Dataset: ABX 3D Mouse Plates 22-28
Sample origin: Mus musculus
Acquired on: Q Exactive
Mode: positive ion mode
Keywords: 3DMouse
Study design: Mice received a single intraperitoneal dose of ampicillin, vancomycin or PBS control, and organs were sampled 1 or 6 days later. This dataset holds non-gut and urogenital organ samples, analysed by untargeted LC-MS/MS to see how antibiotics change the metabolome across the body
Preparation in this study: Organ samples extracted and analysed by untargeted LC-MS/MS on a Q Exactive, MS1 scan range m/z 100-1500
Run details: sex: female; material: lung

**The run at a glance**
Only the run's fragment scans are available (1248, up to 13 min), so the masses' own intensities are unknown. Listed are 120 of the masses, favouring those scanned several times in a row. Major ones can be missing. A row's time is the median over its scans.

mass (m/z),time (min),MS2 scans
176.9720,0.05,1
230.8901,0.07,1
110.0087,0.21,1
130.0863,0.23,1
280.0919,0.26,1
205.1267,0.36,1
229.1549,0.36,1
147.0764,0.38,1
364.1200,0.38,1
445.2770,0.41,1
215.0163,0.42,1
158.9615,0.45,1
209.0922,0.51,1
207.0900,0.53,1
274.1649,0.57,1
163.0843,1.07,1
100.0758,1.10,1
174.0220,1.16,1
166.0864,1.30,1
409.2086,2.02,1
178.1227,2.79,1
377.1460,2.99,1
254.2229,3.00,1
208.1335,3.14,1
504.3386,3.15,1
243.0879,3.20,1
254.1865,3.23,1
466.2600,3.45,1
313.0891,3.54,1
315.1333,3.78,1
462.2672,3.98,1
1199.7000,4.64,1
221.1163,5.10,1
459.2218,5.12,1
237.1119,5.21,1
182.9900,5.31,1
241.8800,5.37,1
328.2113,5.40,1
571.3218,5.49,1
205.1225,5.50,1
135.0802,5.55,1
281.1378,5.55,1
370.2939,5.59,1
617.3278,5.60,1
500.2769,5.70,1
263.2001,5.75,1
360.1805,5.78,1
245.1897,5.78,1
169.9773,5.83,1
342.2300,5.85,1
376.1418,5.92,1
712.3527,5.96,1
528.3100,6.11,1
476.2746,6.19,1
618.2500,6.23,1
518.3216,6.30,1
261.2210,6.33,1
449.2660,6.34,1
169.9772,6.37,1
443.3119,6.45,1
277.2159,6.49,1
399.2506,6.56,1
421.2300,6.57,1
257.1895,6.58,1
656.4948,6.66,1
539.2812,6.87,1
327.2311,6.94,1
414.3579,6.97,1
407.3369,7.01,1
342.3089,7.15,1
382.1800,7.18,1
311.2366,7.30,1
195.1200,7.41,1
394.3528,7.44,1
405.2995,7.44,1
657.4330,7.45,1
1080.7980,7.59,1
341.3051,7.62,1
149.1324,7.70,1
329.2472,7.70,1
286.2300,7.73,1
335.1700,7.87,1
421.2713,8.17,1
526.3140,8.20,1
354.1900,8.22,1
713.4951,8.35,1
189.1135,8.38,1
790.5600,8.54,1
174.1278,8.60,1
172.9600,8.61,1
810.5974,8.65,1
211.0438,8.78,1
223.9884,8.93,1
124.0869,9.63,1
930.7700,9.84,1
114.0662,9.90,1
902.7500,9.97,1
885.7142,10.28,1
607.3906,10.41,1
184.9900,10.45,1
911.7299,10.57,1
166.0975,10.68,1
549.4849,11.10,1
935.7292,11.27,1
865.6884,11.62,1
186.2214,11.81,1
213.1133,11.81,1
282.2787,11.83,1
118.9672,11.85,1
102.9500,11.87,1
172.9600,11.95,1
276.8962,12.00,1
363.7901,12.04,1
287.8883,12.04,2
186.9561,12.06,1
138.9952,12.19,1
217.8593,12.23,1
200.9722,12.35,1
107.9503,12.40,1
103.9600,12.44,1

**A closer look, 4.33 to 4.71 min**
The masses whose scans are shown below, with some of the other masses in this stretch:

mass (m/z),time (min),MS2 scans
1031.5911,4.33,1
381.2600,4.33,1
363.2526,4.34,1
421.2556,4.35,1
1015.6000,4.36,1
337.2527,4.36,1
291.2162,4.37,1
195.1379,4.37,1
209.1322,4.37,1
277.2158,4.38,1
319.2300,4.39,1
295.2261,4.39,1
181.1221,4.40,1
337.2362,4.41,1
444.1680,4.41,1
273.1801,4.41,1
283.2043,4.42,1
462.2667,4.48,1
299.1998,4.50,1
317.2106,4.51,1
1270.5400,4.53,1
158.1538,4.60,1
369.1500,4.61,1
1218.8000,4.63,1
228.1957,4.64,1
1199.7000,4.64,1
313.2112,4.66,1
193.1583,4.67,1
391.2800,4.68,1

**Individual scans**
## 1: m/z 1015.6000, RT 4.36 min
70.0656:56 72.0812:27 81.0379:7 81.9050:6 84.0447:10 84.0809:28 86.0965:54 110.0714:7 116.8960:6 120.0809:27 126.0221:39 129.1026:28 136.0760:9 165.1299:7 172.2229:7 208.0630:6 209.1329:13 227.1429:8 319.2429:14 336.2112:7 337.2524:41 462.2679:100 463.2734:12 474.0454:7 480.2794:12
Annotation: Low-mass fragments fit 136.0760 C8H10NO+, 129.1026 C6H13N2O+, 120.0809 C8H10N+, 110.0714 C5H8N3+, 86.0965 C5H12N+, 84.0809 C5H10N+, 84.0447 C4H6NO+, 72.0812 C4H10N+, 70.0656 C4H8N+. Possible markers: 120.0809 (phenylalanine immonium), 86.0965 (leucine or isoleucine immonium), 84.0809 (lysine or pipecolate immonium).

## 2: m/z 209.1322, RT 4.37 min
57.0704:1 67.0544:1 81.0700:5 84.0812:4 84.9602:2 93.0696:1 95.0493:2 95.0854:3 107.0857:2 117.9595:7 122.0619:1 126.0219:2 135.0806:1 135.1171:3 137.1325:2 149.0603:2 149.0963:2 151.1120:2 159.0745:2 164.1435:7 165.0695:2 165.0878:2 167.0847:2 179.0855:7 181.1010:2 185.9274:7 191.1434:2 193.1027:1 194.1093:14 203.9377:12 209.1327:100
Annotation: Losses from the precursor: C2H4 to 181.1010, C3H6 to 167.0847. Low-mass fragments fit 135.1171 C10H15+, 107.0857 C8H11+, 81.0700 C6H9+, 67.0544 C5H7+, 57.0704 C4H9+.

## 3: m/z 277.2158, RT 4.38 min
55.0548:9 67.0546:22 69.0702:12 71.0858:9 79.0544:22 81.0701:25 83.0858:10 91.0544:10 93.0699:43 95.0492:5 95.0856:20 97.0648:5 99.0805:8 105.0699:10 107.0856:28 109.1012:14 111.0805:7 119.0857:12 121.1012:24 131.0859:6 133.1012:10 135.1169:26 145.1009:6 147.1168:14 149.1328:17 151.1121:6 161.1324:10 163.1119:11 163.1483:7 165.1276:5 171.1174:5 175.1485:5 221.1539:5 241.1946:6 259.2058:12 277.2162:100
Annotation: Composition C18H29O2+; not identified further.
Peak assignments: m/z 55.0548 C4H7+ | m/z 67.0546 C5H7+ | m/z 69.0702 C5H9+ | m/z 71.0858 C5H11+ | m/z 79.0544 C6H7+ | m/z 81.0701 C6H9+ | m/z 83.0858 C6H11+ | m/z 91.0544 C7H7+ | m/z 93.0699 C7H9+ | m/z 95.0492 C6H7O+ | m/z 95.0856 C7H11+ | m/z 97.0648 C6H9O+ | m/z 99.0805 C6H11O+ | m/z 105.0699 C8H9+ | m/z 107.0856 C8H11+ | m/z 109.1012 C8H13+ | m/z 111.0805 C7H11O+ | m/z 119.0857 C9H11+ | m/z 121.1012 C9H13+ | m/z 131.0859 C10H11+ | m/z 133.1012 C10H13+ | m/z 135.1169 C10H15+ | m/z 145.1009 C11H13+ | m/z 147.1168 C11H15+ | m/z 149.1328 C11H17+ | m/z 151.1121 C10H15O+ | m/z 161.1324 C12H17+ | m/z 163.1119 C11H15O+ | m/z 163.1483 C12H19+ | m/z 165.1276 C11H17O+ | m/z 175.1485 C13H19+ | m/z 221.1539 C14H21O2+ (C4H8 lost) | m/z 241.1946 C18H25+ (2 H2O lost) | m/z 259.2058 C18H27O+ (H2O lost) | m/z 277.2162 precursor

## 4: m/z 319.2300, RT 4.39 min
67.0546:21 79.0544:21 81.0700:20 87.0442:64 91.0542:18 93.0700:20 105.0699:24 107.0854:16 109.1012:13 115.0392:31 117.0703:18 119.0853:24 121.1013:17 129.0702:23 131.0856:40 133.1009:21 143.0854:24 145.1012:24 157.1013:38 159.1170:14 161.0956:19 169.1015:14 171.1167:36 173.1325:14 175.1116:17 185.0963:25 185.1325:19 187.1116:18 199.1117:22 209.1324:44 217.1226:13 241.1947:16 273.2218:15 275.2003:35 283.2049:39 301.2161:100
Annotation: Low-mass fragments fit 119.0853 C9H11+, 117.0703 C9H9+, 115.0392 C5H7O3+, 109.1012 C8H13+, 107.0854 C8H11+, 105.0699 C8H9+, 93.0700 C7H9+, 91.0542 C7H7+, 87.0442 C4H7O2+, 81.0700 C6H9+, 79.0544 C6H7+, 67.0546 C5H7+. Possible markers: 91.0542 (benzyl or tropylium).

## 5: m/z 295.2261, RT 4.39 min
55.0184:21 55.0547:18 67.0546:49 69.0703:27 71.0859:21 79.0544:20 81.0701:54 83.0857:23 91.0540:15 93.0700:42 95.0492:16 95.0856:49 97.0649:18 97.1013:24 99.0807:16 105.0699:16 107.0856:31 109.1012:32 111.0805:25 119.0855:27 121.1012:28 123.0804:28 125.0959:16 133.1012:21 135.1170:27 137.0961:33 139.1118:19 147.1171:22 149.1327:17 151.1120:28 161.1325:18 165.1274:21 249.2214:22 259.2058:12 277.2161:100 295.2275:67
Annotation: Composition C18H31O3+; not identified further.
Peak assignments: m/z 55.0184 C3H3O+ | m/z 55.0547 C4H7+ | m/z 67.0546 C5H7+ | m/z 69.0703 C5H9+ | m/z 71.0859 C5H11+ | m/z 79.0544 C6H7+ | m/z 81.0701 C6H9+ | m/z 83.0857 C6H11+ | m/z 91.0540 C7H7+ | m/z 93.0700 C7H9+ | m/z 95.0492 C6H7O+ | m/z 95.0856 C7H11+ | m/z 97.0649 C6H9O+ | m/z 97.1013 C7H13+ | m/z 99.0807 C6H11O+ | m/z 105.0699 C8H9+ | m/z 107.0856 C8H11+ | m/z 109.1012 C8H13+ | m/z 111.0805 C7H11O+ | m/z 119.0855 C9H11+ | m/z 121.1012 C9H13+ | m/z 123.0804 C8H11O+ | m/z 125.0959 C8H13O+ | m/z 133.1012 C10H13+ | m/z 135.1170 C10H15+ | m/z 137.0961 C9H13O+ | m/z 139.1118 C9H15O+ | m/z 147.1171 C11H15+ | m/z 149.1327 C11H17+ | m/z 151.1120 C10H15O+ | m/z 161.1325 C12H17+ | m/z 165.1274 C11H17O+ | m/z 249.2214 C17H29O+ (CH2O2 lost) | m/z 259.2058 C18H27O+ (2 H2O lost) | m/z 277.2161 C18H29O2+ (H2O lost) | m/z 295.2275 precursor

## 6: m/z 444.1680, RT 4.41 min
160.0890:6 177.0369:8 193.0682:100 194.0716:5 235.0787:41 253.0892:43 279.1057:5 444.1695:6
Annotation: Tentative formulas, best first: C20H30NO8S+, score 0.36.

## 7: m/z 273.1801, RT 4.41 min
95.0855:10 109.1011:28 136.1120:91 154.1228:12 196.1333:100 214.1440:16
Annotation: C13H25N2O4+; most likely C13H21NO4 as [M+NH4]+. No structure assigned.
Peak assignments: m/z 95.0855 C7H11+ | m/z 109.1011 C8H13+ | m/z 136.1120 C9H14N+ | m/z 154.1228 C9H16NO+ | m/z 196.1333 C11H18NO2+ (C2H7NO2 lost) | m/z 214.1440 C11H20NO3+ (C2H5NO lost)

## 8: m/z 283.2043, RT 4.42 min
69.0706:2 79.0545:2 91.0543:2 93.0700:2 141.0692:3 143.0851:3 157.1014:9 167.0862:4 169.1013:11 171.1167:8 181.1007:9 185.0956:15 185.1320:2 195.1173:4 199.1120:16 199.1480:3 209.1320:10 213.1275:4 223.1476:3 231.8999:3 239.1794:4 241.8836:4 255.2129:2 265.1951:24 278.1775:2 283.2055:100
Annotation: Ion formula probably C20H27O+.
Peak assignments: m/z 69.0706 C5H9+ | m/z 79.0545 C6H7+ | m/z 91.0543 C7H7+ | m/z 93.0700 C7H9+ | m/z 141.0692 C11H9+ | m/z 143.0851 C11H11+ | m/z 157.1014 C12H13+ | m/z 167.0862 C13H11+ | m/z 169.1013 C13H13+ | m/z 171.1167 C13H15+ | m/z 181.1007 C14H13+ | m/z 185.0956 C13H13O+ (C7H14 lost) | m/z 185.1320 C14H17+ (C6H10O lost) | m/z 195.1173 C15H15+ (C5H12O lost) | m/z 199.1120 C14H15O+ (C6H12 lost) | m/z 199.1480 C15H19+ (C5H8O lost) | m/z 209.1320 C16H17+ (C4H10O lost) | m/z 213.1275 C15H17O+ (C5H10 lost) | m/z 223.1476 C17H19+ (C3H8O lost) | m/z 239.1794 C18H23+ (C2H4O lost) | m/z 265.1951 C20H25+ (H2O lost) | m/z 283.2055 precursor

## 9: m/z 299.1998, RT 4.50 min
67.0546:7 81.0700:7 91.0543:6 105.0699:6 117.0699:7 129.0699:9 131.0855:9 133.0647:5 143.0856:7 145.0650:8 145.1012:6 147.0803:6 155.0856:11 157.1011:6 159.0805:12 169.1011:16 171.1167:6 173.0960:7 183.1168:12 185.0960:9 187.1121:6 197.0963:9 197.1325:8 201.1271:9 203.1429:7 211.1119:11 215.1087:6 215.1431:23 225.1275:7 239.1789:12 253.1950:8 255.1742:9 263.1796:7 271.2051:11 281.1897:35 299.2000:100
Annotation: Composition C20H27O2+; not identified further.
Peak assignments: m/z 67.0546 C5H7+ | m/z 81.0700 C6H9+ | m/z 91.0543 C7H7+ | m/z 105.0699 C8H9+ | m/z 117.0699 C9H9+ | m/z 129.0699 C10H9+ | m/z 131.0855 C10H11+ | m/z 133.0647 C9H9O+ | m/z 143.0856 C11H11+ | m/z 145.0650 C10H9O+ | m/z 145.1012 C11H13+ | m/z 147.0803 C10H11O+ | m/z 155.0856 C12H11+ | m/z 157.1011 C12H13+ | m/z 159.0805 C11H11O+ | m/z 169.1011 C13H13+ | m/z 171.1167 C13H15+ | m/z 173.0960 C12H13O+ | m/z 183.1168 C14H15+ | m/z 185.0960 C13H13O+ | m/z 187.1121 C13H15O+ | m/z 197.0963 C14H13O+ | m/z 197.1325 C15H17+ | m/z 201.1271 C14H17O+ (C6H10O lost) | m/z 203.1429 C14H19O+ (C6H8O lost) | m/z 211.1119 C15H15O+ (C5H12O lost) | m/z 215.1431 C15H19O+ (C5H8O lost) | m/z 225.1275 C16H17O+ (C4H10O lost) | m/z 239.1789 C18H23+ (C2H4O2 lost) | m/z 253.1950 C19H25+ (CH2O2 lost) | m/z 255.1742 C18H23O+ (C2H4O lost) | m/z 263.1796 C20H23+ (2 H2O lost) | m/z 271.2051 C19H27O+ (CO lost) | m/z 281.1897 C20H25O+ (H2O lost) | m/z 299.2000 precursor

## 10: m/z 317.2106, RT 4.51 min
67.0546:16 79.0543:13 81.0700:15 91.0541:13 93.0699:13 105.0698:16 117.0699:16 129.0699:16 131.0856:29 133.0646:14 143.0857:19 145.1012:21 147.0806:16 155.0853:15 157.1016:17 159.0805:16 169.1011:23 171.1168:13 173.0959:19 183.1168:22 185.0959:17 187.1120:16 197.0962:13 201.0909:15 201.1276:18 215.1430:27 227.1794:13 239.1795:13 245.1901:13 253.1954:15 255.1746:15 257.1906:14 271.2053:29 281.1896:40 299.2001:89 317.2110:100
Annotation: Composition C20H29O3+; not identified further.
Peak assignments: m/z 67.0546 C5H7+ | m/z 79.0543 C6H7+ | m/z 81.0700 C6H9+ | m/z 91.0541 C7H7+ | m/z 93.0699 C7H9+ | m/z 105.0698 C8H9+ | m/z 117.0699 C9H9+ | m/z 129.0699 C10H9+ | m/z 131.0856 C10H11+ | m/z 133.0646 C9H9O+ | m/z 143.0857 C11H11+ | m/z 145.1012 C11H13+ | m/z 147.0806 C10H11O+ | m/z 155.0853 C12H11+ | m/z 157.1016 C12H13+ | m/z 159.0805 C11H11O+ | m/z 169.1011 C13H13+ | m/z 171.1168 C13H15+ | m/z 173.0959 C12H13O+ | m/z 183.1168 C14H15+ | m/z 185.0959 C13H13O+ | m/z 187.1120 C13H15O+ | m/z 201.0909 C13H13O2+ | m/z 201.1276 C14H17O+ | m/z 215.1430 C15H19O+ | m/z 227.1794 C17H23+ (C3H6O3 lost) | m/z 239.1795 C18H23+ (C2H6O3 lost) | m/z 245.1901 C17H25O+ (C3H4O2 lost) | m/z 253.1954 C19H25+ (CH2O2 + H2O lost) | m/z 255.1746 C18H23O+ (C2H6O2 lost) | m/z 257.1906 C18H25O+ (C2H4O2 lost) | m/z 271.2053 C19H27O+ (CH2O2 lost) | m/z 281.1896 C20H25O+ (2 H2O lost) | m/z 299.2001 C20H27O2+ (H2O lost) | m/z 317.2110 precursor

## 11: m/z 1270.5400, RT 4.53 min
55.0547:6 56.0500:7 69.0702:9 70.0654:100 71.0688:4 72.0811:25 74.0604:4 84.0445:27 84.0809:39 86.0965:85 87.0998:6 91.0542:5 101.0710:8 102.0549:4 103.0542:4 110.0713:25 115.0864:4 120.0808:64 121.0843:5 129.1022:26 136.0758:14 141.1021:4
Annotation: Low-mass fragments fit 136.0758 C8H10NO+, 129.1022 C6H13N2O+, 120.0808 C8H10N+, 110.0713 C5H8N3+, 101.0710 C4H9N2O+, 86.0965 C5H12N+, 84.0809 C5H10N+, 84.0445 C4H6NO+, 72.0811 C4H10N+, 70.0654 C4H8N+, 69.0702 C5H9+, 56.0500 C3H6N+, 55.0547 C4H7+. Possible markers: 120.0808 (phenylalanine immonium), 110.0713 (histidine immonium), 86.0965 (leucine or isoleucine immonium).

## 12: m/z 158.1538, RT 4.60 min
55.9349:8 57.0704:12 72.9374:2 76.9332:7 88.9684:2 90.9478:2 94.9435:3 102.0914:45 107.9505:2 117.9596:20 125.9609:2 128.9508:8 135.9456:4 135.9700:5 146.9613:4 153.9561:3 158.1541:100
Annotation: C9H20NO+; most likely C9H19NO as [M+H]+. No structure assigned.
Peak assignments: m/z 57.0704 C4H9+ | m/z 102.0914 C5H12NO+ (C4H8 lost) | m/z 158.1541 precursor

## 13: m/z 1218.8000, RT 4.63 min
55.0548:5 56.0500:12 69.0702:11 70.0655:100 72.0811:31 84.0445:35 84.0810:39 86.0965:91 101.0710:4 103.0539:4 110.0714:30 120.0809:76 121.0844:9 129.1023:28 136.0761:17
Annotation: Low-mass fragments fit 136.0761 C8H10NO+, 129.1023 C6H13N2O+, 120.0809 C8H10N+, 110.0714 C5H8N3+, 86.0965 C5H12N+, 84.0810 C5H10N+, 84.0445 C4H6NO+, 72.0811 C4H10N+, 70.0655 C4H8N+, 69.0702 C5H9+, 56.0500 C3H6N+. Possible markers: 136.0761 (tyrosine immonium), 120.0809 (phenylalanine immonium), 110.0714 (histidine immonium).

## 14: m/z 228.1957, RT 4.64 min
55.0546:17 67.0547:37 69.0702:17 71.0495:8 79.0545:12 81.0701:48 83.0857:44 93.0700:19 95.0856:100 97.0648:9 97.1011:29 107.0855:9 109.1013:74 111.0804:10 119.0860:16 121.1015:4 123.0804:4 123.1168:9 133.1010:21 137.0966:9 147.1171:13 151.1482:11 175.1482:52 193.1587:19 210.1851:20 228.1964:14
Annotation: Composition C13H26NO2+; not identified further.
Peak assignments: m/z 55.0546 C4H7+ | m/z 67.0547 C5H7+ | m/z 69.0702 C5H9+ | m/z 71.0495 C4H7O+ | m/z 79.0545 C6H7+ | m/z 81.0701 C6H9+ | m/z 83.0857 C6H11+ | m/z 93.0700 C7H9+ | m/z 95.0856 C7H11+ | m/z 97.0648 C6H9O+ | m/z 97.1011 C7H13+ | m/z 107.0855 C8H11+ | m/z 109.1013 C8H13+ | m/z 111.0804 C7H11O+ | m/z 119.0860 C9H11+ | m/z 121.1015 C9H13+ | m/z 123.0804 C8H11O+ | m/z 123.1168 C9H15+ | m/z 133.1010 C10H13+ | m/z 147.1171 C11H15+ | m/z 151.1482 C11H19+ (C2H7NO2 lost) | m/z 175.1482 C13H19+ (2 H2O + NH3 lost) | m/z 193.1587 C13H21O+ (H2O + NH3 lost) | m/z 210.1851 C13H24NO+ (H2O lost) | m/z 228.1964 precursor

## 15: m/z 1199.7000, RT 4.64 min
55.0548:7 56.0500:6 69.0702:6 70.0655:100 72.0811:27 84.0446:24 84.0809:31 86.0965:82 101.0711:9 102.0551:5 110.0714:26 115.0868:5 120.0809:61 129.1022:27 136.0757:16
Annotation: Low-mass fragments fit 136.0757 C8H10NO+, 129.1022 C6H13N2O+, 120.0809 C8H10N+, 115.0868 C5H11N2O+, 110.0714 C5H8N3+, 101.0711 C4H9N2O+, 86.0965 C5H12N+, 84.0809 C5H10N+, 84.0446 C4H6NO+, 72.0811 C4H10N+, 70.0655 C4H8N+, 69.0702 C5H9+, 56.0500 C3H6N+, 55.0548 C4H7+. Possible markers: 136.0757 (tyrosine immonium), 120.0809 (phenylalanine immonium), 110.0714 (histidine immonium).

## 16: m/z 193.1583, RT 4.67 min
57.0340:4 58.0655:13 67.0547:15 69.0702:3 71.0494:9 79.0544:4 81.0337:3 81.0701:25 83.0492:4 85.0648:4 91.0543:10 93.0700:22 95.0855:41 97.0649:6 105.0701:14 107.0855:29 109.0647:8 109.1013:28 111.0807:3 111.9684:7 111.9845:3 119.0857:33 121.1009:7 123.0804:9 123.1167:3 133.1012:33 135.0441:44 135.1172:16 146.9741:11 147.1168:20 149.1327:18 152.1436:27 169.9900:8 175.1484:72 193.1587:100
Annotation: Composition C13H21O+; not identified further. May be an in-source fragment.
Peak assignments: m/z 57.0340 C3H5O+ | m/z 67.0547 C5H7+ | m/z 69.0702 C5H9+ | m/z 71.0494 C4H7O+ | m/z 79.0544 C6H7+ | m/z 81.0337 C5H5O+ | m/z 81.0701 C6H9+ | m/z 83.0492 C5H7O+ | m/z 85.0648 C5H9O+ | m/z 91.0543 C7H7+ | m/z 93.0700 C7H9+ | m/z 95.0855 C7H11+ (C6H10O lost) | m/z 97.0649 C6H9O+ (C7H12 lost) | m/z 105.0701 C8H9+ (C5H12O lost) | m/z 107.0855 C8H11+ (C5H10O lost) | m/z 109.0647 C7H9O+ (C6H12 lost) | m/z 109.1013 C8H13+ (C5H8O lost) | m/z 111.0807 C7H11O+ (C6H10 lost) | m/z 119.0857 C9H11+ (C4H10O lost) | m/z 121.1009 C9H13+ (C4H8O lost) | m/z 123.0804 C8H11O+ (C5H10 lost) | m/z 123.1167 C9H15+ (C4H6O lost) | m/z 133.1012 C10H13+ (C3H8O lost) | m/z 135.1172 C10H15+ (C3H6O lost) | m/z 147.1168 C11H15+ (C2H6O lost) | m/z 149.1327 C11H17+ (C2H4O lost) | m/z 175.1484 C13H19+ (H2O lost) | m/z 193.1587 precursor

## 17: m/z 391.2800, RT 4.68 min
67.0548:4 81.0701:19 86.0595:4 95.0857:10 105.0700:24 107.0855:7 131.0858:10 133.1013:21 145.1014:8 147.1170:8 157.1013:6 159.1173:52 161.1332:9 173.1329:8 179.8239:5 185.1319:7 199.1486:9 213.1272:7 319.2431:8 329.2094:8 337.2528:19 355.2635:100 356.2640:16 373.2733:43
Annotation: Low-mass fragments fit 173.1329 C13H17+, 161.1332 C12H17+, 159.1173 C12H15+, 157.1013 C12H13+, 147.1170 C11H15+, 145.1014 C11H13+, 133.1013 C10H13+, 131.0858 C10H11+, 107.0855 C8H11+, 105.0700 C8H9+, 95.0857 C7H11+, 81.0701 C6H9+.

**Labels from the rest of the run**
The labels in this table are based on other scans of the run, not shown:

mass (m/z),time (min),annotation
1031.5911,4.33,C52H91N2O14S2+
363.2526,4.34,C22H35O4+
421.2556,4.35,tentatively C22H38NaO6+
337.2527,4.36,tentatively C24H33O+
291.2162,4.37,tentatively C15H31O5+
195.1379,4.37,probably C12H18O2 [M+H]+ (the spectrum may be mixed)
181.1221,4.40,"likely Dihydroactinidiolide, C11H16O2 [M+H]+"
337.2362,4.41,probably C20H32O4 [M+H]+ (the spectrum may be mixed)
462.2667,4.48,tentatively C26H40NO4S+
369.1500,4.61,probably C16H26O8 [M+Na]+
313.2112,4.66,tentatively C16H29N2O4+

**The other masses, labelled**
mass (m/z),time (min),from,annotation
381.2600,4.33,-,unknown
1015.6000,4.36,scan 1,unknown
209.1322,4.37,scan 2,unknown
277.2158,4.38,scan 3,C18H29O2+
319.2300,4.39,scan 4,unknown
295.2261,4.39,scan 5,C18H31O3+
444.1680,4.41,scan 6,unknown
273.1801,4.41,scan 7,probably C13H21NO4 [M+NH4]+
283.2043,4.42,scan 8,tentatively C20H27O+
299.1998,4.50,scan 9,C20H27O2+
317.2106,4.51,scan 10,C20H29O3+
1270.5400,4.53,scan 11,unknown
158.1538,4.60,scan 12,probably C9H19NO [M+H]+
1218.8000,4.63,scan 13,unknown
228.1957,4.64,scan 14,C13H26NO2+
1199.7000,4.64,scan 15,unknown
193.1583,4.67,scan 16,C13H21O+
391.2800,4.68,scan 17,unknown